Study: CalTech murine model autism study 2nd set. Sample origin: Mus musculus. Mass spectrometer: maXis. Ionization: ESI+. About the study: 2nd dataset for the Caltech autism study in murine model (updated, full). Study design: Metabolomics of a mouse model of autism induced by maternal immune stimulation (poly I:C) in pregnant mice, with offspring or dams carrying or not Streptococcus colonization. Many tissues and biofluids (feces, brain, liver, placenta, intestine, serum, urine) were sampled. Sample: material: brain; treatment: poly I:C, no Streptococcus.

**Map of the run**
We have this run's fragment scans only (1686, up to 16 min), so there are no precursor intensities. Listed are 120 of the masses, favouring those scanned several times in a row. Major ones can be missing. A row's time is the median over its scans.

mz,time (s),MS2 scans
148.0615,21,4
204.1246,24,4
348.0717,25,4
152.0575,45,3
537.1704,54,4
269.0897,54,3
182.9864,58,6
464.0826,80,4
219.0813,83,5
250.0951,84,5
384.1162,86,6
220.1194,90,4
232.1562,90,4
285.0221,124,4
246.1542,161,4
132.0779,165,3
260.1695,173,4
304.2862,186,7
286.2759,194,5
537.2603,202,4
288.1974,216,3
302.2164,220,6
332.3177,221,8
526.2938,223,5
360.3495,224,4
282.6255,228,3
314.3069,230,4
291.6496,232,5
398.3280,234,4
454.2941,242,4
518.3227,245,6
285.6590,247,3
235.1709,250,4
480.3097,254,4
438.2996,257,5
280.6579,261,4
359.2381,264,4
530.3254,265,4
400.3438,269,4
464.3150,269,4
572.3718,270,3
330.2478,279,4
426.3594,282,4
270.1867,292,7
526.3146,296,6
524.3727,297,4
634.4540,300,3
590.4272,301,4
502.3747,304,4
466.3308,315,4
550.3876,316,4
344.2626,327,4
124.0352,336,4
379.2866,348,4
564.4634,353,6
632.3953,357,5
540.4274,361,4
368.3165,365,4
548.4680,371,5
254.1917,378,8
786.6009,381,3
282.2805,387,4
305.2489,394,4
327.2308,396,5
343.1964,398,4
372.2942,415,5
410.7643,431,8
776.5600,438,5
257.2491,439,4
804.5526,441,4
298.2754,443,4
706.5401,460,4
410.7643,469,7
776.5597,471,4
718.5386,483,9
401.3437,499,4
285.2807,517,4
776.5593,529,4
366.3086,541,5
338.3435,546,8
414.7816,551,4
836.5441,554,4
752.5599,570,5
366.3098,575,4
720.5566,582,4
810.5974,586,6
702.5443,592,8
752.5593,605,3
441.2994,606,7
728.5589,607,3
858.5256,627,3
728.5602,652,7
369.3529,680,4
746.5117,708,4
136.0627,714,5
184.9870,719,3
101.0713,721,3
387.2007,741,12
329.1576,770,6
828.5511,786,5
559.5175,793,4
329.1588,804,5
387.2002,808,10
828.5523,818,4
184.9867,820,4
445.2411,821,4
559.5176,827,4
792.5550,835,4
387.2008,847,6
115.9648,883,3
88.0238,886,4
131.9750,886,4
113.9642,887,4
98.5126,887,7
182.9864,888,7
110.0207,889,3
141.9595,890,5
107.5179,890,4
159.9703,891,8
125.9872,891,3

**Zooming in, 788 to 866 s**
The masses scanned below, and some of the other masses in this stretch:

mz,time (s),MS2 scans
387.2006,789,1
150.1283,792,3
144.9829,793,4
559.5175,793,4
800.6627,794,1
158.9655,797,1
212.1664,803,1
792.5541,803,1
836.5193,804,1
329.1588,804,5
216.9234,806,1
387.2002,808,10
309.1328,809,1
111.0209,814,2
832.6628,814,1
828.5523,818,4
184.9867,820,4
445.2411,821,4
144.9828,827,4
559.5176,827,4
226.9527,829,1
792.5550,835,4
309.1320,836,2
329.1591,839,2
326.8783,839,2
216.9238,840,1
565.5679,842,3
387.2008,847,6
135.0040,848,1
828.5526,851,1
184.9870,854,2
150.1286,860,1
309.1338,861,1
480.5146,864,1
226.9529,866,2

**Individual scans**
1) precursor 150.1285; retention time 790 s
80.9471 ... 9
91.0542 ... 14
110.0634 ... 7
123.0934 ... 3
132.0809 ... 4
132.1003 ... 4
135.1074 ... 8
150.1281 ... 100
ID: Composition C10H16N+; not identified further. A better scan would help confirm this.

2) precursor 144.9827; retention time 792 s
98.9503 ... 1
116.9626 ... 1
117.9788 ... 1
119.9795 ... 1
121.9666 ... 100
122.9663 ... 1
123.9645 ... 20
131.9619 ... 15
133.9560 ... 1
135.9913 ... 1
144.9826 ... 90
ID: Reads as inorganic or metal-containing ion. Estimated probability 0.80.

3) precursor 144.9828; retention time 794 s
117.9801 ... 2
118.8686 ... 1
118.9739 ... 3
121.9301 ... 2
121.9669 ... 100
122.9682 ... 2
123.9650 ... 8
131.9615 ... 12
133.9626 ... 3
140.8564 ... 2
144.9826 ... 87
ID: Reads as inorganic or metal-containing ion. Estimated probability 0.80.

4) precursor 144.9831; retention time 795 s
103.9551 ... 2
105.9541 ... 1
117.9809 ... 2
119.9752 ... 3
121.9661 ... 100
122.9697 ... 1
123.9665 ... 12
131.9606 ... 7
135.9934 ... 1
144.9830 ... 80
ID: Reads as inorganic or metal-containing ion. Estimated probability 0.80.

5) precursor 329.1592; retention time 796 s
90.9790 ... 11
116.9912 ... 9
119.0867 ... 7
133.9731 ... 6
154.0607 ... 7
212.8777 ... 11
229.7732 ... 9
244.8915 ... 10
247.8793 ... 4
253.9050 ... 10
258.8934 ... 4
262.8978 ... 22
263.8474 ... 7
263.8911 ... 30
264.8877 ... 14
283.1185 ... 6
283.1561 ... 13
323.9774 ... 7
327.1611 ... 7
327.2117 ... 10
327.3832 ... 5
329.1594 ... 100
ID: Losses from the precursor: C2H6O to 283.1185. Low-mass fragments fit 119.0867 C9H11+. No formula scored well. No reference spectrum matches.

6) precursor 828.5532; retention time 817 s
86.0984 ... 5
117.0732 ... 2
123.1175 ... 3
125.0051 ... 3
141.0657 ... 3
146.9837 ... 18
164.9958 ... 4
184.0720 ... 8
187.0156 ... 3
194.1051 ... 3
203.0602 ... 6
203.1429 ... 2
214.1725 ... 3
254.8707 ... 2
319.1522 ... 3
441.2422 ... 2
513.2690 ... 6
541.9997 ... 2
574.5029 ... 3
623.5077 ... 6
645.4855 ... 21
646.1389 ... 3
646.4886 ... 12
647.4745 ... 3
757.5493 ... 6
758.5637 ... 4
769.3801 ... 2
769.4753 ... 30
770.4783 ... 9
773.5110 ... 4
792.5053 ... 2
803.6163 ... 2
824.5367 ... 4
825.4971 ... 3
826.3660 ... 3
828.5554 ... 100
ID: Ion formula probably C46H80NNaO8P+.

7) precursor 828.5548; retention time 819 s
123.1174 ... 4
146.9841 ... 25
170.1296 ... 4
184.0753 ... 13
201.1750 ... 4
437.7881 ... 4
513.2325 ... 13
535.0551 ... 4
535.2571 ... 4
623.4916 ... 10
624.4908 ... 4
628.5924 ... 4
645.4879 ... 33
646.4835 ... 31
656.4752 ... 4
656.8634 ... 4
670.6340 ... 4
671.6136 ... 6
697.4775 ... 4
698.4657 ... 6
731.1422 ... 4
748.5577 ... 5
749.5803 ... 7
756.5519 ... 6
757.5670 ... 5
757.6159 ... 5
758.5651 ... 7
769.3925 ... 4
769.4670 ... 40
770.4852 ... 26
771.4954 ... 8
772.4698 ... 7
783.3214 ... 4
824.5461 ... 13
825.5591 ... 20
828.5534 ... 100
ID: Ion formula probably C46H80NNaO8P+. A better scan would help confirm this.

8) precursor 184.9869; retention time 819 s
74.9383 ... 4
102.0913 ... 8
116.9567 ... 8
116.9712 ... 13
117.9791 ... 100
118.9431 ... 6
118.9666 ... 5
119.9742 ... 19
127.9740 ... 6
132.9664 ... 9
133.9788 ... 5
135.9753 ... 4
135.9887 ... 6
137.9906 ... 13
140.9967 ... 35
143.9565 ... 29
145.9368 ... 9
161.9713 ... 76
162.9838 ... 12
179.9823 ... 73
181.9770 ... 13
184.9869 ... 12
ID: Reads as inorganic or metal-containing ion. Estimated probability 0.80.

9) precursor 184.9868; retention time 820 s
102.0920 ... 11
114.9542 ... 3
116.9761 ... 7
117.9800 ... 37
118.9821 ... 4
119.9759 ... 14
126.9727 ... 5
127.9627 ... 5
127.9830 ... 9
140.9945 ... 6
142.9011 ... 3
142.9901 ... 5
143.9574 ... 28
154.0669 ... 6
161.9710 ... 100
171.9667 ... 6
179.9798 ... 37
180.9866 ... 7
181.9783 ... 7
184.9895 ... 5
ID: Reads as inorganic or metal-containing ion. Estimated probability 0.80.

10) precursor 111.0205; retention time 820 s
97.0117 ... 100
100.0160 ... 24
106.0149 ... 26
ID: Ion formula probably C2H8O3P+. A better scan would help confirm this.

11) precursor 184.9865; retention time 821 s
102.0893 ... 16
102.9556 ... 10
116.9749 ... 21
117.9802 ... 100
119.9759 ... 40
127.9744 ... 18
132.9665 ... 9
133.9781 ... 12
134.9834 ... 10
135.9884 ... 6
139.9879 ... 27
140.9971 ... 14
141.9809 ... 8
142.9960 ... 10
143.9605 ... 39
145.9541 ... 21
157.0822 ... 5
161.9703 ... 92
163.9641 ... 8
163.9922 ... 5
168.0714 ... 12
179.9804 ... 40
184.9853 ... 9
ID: Reads as inorganic or metal-containing ion. Estimated probability 0.80.

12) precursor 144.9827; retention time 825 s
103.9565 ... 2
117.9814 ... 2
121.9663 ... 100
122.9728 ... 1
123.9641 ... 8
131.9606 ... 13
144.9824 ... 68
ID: Reads as inorganic or metal-containing ion. Estimated probability 0.80.

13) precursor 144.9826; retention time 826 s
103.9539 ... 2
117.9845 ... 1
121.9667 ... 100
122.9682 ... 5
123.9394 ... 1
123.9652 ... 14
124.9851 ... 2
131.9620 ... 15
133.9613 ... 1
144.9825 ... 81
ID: Reads as inorganic or metal-containing ion. Estimated probability 0.80.

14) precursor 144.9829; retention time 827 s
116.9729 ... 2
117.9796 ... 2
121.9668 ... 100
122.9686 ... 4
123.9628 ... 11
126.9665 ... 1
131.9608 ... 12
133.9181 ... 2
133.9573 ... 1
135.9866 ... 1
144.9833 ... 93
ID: Reads as inorganic or metal-containing ion. Estimated probability 0.80.

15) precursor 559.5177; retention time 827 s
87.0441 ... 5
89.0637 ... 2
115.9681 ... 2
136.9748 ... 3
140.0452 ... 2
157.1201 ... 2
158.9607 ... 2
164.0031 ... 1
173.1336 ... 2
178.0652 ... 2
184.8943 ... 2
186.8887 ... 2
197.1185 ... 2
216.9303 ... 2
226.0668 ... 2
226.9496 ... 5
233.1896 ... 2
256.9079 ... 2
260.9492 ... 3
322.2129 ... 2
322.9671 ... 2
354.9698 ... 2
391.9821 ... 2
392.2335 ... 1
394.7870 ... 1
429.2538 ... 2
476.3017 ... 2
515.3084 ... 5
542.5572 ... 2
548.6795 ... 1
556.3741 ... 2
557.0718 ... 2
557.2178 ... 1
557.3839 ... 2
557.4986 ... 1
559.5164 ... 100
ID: Low-mass fragments fit 173.1336 C13H17+, 87.0441 C4H7O2+. No formula scored well. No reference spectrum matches.

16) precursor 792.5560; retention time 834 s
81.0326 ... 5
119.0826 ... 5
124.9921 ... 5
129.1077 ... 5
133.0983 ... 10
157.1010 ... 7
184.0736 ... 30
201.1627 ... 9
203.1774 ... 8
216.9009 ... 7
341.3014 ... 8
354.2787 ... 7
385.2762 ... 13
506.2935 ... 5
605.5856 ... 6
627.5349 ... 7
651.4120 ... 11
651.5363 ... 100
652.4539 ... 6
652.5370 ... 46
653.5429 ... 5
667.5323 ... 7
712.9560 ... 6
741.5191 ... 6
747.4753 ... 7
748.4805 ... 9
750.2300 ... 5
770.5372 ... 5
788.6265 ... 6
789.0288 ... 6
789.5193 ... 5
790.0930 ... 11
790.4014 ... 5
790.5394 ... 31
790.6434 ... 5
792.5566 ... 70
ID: Composition C45H79NO8P+; not identified further.

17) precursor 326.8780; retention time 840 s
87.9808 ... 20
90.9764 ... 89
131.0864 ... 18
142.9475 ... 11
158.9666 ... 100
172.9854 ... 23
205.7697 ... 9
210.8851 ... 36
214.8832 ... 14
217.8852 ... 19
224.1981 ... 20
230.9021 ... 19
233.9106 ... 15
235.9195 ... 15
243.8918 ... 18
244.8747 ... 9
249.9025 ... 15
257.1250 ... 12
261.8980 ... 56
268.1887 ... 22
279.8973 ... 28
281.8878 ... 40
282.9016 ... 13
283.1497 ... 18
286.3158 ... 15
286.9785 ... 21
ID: Reads as inorganic or metal-containing ion. Estimated probability 0.65.

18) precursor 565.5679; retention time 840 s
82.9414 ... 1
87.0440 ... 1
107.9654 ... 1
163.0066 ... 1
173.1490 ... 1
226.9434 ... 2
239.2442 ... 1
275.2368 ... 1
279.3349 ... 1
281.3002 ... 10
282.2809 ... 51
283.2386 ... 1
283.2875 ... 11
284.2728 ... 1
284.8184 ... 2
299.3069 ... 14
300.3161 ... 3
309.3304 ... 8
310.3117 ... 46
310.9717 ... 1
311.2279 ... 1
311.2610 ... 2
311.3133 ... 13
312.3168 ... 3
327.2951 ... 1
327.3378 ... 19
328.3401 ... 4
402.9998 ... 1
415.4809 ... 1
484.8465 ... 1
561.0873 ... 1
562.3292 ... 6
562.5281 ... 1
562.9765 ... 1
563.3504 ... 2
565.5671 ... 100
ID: [M+H]+ of C36H72N2O2; a weak lead is N-[2-(hexadecanoylamino)ethyl]octadecanamide, CCCCCCCCCCCCCCCCCC(=O)NCCNC(=O)CCCCCCCCCCCCCCC or something close to it. Estimated probability 0.52.
Candidates for C36H72N2O2 [M+H]+, with the chance of each:
N-[2-(hexadecanoylamino)ethyl]octadecanamide, CCCCCCCCCCCCCCCCCC(=O)NCCNC(=O)CCCCCCCCCCCCCCC (42%)
not listed (58%)
Fragment ions:
565.5671 = C36H73N2O2+ precursor
327.3378 = C20H43N2O+
310.3117 = C20H40NO+
299.3069 = C18H39N2O+
282.2809 = C18H36NO+

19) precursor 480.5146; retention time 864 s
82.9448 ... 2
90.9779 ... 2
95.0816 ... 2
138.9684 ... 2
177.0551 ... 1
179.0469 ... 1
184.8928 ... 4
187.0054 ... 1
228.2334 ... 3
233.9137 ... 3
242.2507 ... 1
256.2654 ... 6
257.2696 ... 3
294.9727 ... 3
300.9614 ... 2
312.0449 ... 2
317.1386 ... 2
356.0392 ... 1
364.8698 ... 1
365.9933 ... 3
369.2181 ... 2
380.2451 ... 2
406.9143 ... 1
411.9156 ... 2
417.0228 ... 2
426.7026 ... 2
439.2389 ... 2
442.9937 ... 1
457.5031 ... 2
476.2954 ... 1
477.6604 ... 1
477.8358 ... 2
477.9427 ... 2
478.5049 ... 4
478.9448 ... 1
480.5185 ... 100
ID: Ion formula probably C32H66NO+.

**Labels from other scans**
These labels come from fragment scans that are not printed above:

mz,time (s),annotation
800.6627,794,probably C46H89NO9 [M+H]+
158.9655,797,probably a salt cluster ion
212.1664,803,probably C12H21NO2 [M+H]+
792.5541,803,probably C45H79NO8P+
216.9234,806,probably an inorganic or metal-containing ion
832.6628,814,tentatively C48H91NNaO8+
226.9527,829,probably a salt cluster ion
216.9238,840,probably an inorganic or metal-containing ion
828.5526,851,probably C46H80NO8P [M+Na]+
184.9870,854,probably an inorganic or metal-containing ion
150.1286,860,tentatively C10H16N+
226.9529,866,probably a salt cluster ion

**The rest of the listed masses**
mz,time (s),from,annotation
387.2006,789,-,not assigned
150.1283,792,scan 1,probably C10H16N+
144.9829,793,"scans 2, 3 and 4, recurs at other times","probably an inorganic or metal-containing ion (perhaps background, or a peak's tail)"
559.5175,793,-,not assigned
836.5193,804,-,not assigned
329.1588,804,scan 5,not assigned
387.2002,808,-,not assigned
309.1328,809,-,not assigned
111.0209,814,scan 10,tentatively C2H8O3P+
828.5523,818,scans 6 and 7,tentatively C46H80NNaO8P+
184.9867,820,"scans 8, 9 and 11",probably an inorganic or metal-containing ion
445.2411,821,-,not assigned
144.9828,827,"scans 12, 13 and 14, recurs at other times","probably an inorganic or metal-containing ion (perhaps background, or a peak's tail)"
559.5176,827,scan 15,not assigned
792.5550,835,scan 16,probably C45H79NO8P+
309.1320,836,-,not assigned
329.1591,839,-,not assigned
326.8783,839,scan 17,probably an inorganic or metal-containing ion
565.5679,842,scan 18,"tentatively N-[2-(hexadecanoylamino)ethyl]octadecanamide or an isomer, C36H72N2O2 [M+H]+, usually a lab contaminant"
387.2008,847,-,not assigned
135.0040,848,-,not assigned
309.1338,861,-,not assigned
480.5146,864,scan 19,tentatively C32H66NO+